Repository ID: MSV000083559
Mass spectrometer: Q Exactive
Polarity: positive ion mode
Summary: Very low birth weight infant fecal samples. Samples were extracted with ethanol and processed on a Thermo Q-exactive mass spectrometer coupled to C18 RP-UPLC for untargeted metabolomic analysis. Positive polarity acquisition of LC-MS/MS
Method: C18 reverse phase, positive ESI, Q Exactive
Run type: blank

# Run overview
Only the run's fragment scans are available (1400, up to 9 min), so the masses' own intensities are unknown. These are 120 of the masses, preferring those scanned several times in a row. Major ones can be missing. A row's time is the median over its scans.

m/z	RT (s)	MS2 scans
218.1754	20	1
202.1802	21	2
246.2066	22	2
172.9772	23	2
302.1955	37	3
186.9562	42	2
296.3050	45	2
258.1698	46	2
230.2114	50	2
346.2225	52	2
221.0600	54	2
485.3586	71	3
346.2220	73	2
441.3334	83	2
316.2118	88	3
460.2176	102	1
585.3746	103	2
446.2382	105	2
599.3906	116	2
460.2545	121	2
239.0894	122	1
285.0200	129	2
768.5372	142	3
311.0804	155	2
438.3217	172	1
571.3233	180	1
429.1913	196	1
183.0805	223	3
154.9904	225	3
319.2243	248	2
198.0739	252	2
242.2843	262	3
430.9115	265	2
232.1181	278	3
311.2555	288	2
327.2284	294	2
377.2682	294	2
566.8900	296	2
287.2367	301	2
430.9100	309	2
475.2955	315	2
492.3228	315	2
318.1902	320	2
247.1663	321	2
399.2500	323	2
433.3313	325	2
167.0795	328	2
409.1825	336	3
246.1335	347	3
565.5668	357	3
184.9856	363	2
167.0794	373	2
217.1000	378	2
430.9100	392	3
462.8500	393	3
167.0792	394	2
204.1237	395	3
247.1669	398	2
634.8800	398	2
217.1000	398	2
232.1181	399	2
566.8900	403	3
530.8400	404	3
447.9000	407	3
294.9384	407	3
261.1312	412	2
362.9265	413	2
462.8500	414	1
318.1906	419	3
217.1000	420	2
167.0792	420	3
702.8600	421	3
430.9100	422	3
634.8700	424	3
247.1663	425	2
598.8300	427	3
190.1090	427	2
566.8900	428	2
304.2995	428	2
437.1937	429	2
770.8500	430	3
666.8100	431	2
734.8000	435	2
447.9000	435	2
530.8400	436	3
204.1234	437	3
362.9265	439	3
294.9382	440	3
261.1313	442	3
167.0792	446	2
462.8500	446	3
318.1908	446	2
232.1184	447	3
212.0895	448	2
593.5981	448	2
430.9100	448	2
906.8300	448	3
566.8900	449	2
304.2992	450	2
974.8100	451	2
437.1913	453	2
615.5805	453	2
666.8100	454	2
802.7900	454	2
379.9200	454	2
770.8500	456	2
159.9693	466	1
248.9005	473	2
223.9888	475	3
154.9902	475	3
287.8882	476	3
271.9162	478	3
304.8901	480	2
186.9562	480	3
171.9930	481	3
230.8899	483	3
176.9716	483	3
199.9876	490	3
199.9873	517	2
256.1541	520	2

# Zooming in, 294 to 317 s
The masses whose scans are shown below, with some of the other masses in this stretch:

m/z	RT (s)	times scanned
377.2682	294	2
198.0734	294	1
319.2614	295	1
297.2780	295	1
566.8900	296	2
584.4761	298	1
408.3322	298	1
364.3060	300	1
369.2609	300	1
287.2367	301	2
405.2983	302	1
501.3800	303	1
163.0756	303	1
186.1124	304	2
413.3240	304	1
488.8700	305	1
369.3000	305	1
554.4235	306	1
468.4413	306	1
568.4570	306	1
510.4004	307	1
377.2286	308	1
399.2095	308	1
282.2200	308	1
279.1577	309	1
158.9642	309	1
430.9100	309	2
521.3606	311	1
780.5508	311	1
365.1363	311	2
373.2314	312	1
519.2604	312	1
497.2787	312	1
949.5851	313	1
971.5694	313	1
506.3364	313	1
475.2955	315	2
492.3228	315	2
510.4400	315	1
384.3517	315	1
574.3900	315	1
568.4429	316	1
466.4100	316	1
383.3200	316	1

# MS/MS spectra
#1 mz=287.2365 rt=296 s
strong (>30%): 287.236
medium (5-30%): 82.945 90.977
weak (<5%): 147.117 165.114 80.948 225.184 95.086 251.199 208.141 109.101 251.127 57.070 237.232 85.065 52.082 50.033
Best ion formula, uncertain: C20H31O+. A better scan would help confirm this.

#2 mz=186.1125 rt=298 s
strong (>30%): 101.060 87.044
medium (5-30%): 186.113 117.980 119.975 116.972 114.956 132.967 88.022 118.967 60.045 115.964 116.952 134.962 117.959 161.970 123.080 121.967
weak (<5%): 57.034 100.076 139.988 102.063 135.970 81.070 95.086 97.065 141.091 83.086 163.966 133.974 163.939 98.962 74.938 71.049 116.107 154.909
Best ion formula, uncertain: C9H16NO3+.
Peak formulas, by exact mass:
- 60.045 = C2H6NO+
- 87.044 = C4H7O2+ (C5H9NO lost)
- 101.060 = C5H9O2+ (C4H7NO lost)
- 123.080 = C8H11O+ (CH5NO2 lost)
- 186.113 = precursor

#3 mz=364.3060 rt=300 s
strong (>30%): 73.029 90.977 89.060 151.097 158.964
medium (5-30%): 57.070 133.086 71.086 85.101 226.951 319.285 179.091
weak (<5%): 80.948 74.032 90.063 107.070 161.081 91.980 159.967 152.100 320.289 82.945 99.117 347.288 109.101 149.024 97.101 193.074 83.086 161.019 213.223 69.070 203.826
Tentatively 2-[2-(2-dodecoxyethoxy)ethoxy]ethyl formate, CCCCCCCCCCCCOCCOCCOCCOC=O or a related isomer (C19H38O5, [M+NH4]+).
Peak formulas, by exact mass:
- 57.070 = C4H9+
- 71.086 = C5H11+
- 73.029 = C3H5O2+
- 85.101 = C6H13+
- 151.097 = C6H15O4+
- 179.091 = C7H15O5+
- 319.285 = C18H39O4+ (CH3NO lost)

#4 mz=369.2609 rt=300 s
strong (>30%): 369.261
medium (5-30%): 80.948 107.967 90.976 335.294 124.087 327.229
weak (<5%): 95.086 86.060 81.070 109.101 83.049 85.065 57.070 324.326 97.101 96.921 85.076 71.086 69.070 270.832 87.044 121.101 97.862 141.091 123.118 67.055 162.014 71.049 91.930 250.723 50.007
Elutes with scan 3, and together they fit one molecule, C19H38O5, as [M+NH4]+ there and [M+Na]+ here. That would make the ion C19H38NaO5+.

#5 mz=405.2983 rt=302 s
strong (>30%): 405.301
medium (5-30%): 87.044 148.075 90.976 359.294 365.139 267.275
Best ion formula, uncertain: C25H41O4+. A better scan would help confirm this.

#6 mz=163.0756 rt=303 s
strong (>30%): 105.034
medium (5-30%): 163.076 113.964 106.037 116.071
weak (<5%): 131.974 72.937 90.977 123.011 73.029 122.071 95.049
C10H11O2+; most likely C10H10O2 as [M+H]+. No structure assigned. A better scan would help confirm this.
Peak formulas, by exact mass:
- 105.034 = C7H5O+ (C3H6O lost)
- 163.076 = precursor
Ranked candidates for C10H10O2 [M+H]+:
- Allyl benzoate, C=CCOC(=O)c1ccccc1 0.28
- Benzoylacetone, CC(=O)CC(=O)c1ccccc1 0.07
- 1-(7-methoxycyclohepta-1,3,4,6-tetraen-1-yl)ethanone, COC1=CC=C=CC=C1C(C)=O 0.05
- not listed 0.60

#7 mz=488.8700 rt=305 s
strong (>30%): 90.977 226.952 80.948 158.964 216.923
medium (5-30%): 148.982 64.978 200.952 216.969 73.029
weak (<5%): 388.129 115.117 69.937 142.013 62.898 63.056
Reads as inorganic or metal-containing ion.

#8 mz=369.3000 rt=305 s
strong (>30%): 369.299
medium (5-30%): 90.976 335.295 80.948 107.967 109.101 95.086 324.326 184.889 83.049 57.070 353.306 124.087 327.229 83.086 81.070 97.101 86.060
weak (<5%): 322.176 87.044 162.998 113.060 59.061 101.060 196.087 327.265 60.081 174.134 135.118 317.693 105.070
Best ion formula, uncertain: C22H41O4+. A better scan would help confirm this.

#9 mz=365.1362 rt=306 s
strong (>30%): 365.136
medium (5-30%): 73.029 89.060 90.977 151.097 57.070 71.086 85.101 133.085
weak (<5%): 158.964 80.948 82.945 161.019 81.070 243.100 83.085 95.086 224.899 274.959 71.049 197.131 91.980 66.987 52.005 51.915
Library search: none. No confident formula. Low-mass fragments fit 95.086 C7H11+, 89.060 C4H9O2+, 85.101 C6H13+, 83.085 C6H11+, 81.070 C6H9+, 73.029 C3H5O2+, 71.086 C5H11+, 57.070 C4H9+.

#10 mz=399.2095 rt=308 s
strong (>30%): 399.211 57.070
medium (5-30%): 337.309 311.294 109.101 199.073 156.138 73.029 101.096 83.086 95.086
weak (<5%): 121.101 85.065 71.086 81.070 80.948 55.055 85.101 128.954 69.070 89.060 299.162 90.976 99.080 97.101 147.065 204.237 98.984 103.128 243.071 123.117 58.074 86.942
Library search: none. No confident formula. Low-mass fragments fit 121.101 C9H13+, 109.101 C8H13+, 95.086 C7H11+, 83.086 C6H11+, 81.070 C6H9+, 73.029 C3H5O2+, 71.086 C5H11+, 57.070 C4H9+, 55.055 C4H7+.

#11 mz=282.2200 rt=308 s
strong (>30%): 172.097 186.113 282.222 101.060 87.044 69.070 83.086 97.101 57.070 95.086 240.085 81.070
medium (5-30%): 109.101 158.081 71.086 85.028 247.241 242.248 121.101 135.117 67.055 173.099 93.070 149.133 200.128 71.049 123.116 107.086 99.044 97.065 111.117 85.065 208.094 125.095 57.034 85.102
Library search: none. No confident formula. Low-mass fragments fit 149.133 C11H17+, 135.117 C10H15+, 123.116 C9H15+, 121.101 C9H13+, 111.117 C8H15+, 109.101 C8H13+, 107.086 C8H11+, 97.101 C7H13+, 95.086 C7H11+, 93.070 C7H9+, 85.102 C6H13+, 83.086 C6H11+, 81.070 C6H9+, 71.086 C5H11+, 69.070 C5H9+, 67.055 C5H7+, 57.070 C4H9+, 57.034 C3H5O+.

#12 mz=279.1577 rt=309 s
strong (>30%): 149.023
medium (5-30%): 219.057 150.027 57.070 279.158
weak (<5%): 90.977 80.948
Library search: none. Ranked ion formulas (unconfirmed): C16H23O4+ 0.09. Low-mass fragments fit 57.070 C4H9+.

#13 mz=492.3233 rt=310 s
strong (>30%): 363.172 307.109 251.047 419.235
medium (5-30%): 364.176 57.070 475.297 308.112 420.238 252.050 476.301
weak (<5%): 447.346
Tentatively bis(2,4-ditert-butylphenyl) hydrogen phosphate, CC(C)(C)c1ccc(OP(=O)(O)Oc2ccc(C(C)(C)C)cc2C(C)(C)C)c(C(C)(C)C)c1 (C28H43O4P, [M+NH4]+). Likely class: Organic phosphoric acids and derivatives.
Peak formulas, by exact mass:
- 57.070 = C4H9+
- 251.047 = C12H12O4P+
- 307.109 = C16H20O4P+
- 363.172 = C20H28O4P+
- 419.235 = C24H36O4P+ (C4H11N lost)
- 475.297 = C28H44O4P+ (NH3 lost)
Ranked candidates for C28H43O4P [M+NH4]+:
- bis(2,4-ditert-butylphenyl) hydrogen phosphate, CC(C)(C)c1ccc(OP(=O)(O)Oc2ccc(C(C)(C)C)cc2C(C)(C)C)c(C(C)(C)C)c1 0.64
- bis(2,6-ditert-butylphenyl) hydrogen phosphate, CC(C)(C)c1cccc(C(C)(C)C)c1OP(=O)(O)Oc1c(C(C)(C)C)cccc1C(C)(C)C 0.04
- bis(3,5-ditert-butylphenyl) hydrogen phosphate, CC(C)(C)c1cc(OP(=O)(O)Oc2cc(C(C)(C)C)cc(C(C)(C)C)c2)cc(C(C)(C)C)c1 0.03
- not listed 0.29

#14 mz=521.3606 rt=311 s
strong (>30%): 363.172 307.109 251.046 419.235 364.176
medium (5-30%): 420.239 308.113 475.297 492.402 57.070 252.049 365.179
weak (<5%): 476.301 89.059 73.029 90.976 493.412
Ion formula C32H50NaO4+; adduct and structure open. Another ion of the same compound would help confirm this.

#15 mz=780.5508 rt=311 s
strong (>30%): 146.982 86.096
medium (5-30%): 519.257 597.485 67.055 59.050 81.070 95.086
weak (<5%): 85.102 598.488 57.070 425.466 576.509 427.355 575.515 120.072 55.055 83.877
C42H80NNaO8P+; most likely C42H80NO8P as [M+Na]+. No structure assigned. Likely class: Glycerophospholipids.
Peak formulas, by exact mass:
- 59.050 = C3H7O+
- 67.055 = C5H7+
- 81.070 = C6H9+
- 86.096 = C5H12N+
- 95.086 = C7H11+
- 146.982 = C2H5NaO4P+

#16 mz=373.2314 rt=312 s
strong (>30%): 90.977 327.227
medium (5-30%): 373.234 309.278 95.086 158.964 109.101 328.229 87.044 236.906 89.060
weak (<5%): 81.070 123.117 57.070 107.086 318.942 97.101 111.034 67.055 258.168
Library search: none. No confident formula. Losses from the precursor: CH2O2 to 327.227. Low-mass fragments fit 109.101 C8H13+, 95.086 C7H11+, 89.060 C4H9O2+, 87.044 C4H7O2+.

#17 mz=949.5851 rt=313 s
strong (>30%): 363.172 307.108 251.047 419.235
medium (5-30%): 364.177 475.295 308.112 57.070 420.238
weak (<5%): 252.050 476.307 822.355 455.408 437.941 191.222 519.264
Appears at about the same time as scan 13, and the two masses fit one molecule, C28H43O4P, as [M+NH4]+ there and [2M+H]+ here. The ion is then C56H87O8P2+.
Peak formulas, by exact mass:
- 57.070 = C4H9+
- 251.047 = C12H12O4P+

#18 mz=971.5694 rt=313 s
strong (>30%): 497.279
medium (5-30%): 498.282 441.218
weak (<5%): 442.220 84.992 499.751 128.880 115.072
Comes out with scan 13, and together they fit one molecule, C28H43O4P, as [M+NH4]+ there and [2M+Na]+ here. That would make the ion C56H86NaO8P2+.

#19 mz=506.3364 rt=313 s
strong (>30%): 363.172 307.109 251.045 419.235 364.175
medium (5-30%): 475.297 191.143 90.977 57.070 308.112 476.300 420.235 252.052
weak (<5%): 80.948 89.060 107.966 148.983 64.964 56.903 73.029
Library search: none. No confident formula. Losses from the precursor: CH5N to 475.297. Low-mass fragments fit 57.070 C4H9+.

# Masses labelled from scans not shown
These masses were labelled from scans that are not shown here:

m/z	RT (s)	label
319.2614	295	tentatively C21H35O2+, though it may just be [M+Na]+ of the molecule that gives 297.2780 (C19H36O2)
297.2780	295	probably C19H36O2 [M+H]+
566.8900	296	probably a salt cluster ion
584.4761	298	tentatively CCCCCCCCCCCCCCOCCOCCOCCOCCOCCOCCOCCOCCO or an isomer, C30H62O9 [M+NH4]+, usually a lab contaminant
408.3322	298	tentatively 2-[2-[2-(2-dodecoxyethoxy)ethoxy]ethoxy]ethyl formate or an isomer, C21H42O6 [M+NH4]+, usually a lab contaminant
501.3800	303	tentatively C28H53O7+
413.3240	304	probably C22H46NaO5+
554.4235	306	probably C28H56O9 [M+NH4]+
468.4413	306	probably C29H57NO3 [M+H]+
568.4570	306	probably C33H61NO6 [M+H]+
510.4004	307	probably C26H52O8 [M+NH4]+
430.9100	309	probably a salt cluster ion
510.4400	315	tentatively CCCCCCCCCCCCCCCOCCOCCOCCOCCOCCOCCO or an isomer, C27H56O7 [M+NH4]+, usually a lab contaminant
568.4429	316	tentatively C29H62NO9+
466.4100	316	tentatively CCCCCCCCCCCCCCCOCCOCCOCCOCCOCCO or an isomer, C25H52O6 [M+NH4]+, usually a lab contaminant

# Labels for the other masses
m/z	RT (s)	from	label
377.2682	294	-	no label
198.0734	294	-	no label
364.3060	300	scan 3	tentatively 2-[2-(2-dodecoxyethoxy)ethoxy]ethyl formate or an isomer, C19H38O5 [M+NH4]+, usually a lab contaminant
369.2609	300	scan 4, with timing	probably [M+Na]+ of the molecule that gives 364.3060 (tentatively 2-[2-(2-dodecoxyethoxy)ethoxy]ethyl formate or an isomer), usually a lab contaminant
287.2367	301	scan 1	tentatively C20H31O+
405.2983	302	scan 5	tentatively C25H41O4+
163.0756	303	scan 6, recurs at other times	probably C10H10O2 [M+H]+ (perhaps background, or a peak's tail)
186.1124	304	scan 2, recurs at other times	tentatively C9H16NO3+ (perhaps background, or a peak's tail)
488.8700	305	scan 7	probably an inorganic or metal-containing ion
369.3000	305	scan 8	tentatively C22H41O4+
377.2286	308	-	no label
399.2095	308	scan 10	no label
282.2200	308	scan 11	no label
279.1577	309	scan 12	no label
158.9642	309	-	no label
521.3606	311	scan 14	probably C32H50NaO4+
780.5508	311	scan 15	probably C42H80NO8P [M+Na]+
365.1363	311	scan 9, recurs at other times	no label (perhaps background, or a peak's tail)
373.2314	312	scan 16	no label
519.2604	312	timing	probably [M+2Na-H]+ of the molecule that gives 492.3228 (C28H43O4P), usually a lab contaminant
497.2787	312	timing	probably [M+Na]+ of the molecule that gives 492.3228 (C28H43O4P), usually a lab contaminant
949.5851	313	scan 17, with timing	probably [2M+H]+ of the molecule that gives 492.3228 (C28H43O4P), usually a lab contaminant
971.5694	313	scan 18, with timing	probably [2M+Na]+ of the molecule that gives 492.3228 (C28H43O4P), usually a lab contaminant
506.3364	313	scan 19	no label
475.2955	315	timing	probably [M+H]+ of the molecule that gives 492.3228 (C28H43O4P), usually a lab contaminant
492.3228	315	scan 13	tentatively bis(2,4-ditert-butylphenyl) hydrogen phosphate, C28H43O4P [M+NH4]+, usually a lab contaminant
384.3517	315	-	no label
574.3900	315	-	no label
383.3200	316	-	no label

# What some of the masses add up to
- At 300 s, 2 masses probably come from one molecule, tentatively 2-[2-(2-dodecoxyethoxy)ethoxy]ethyl formate or an isomer (C19H38O5), usually a lab contaminant: 364.3060 [M+NH4]+ and 369.2609 [M+Na]+.
- At 315 s, 6 masses probably come from one molecule, tentatively bis(2,4-ditert-butylphenyl) hydrogen phosphate (C28H43O4P), usually a lab contaminant: 492.3228 [M+NH4]+, 475.2955 [M+H]+, 497.2787 [M+Na]+, 519.2604 [M+2Na-H]+, 949.5851 [2M+H]+ and 971.5694 [2M+Na]+.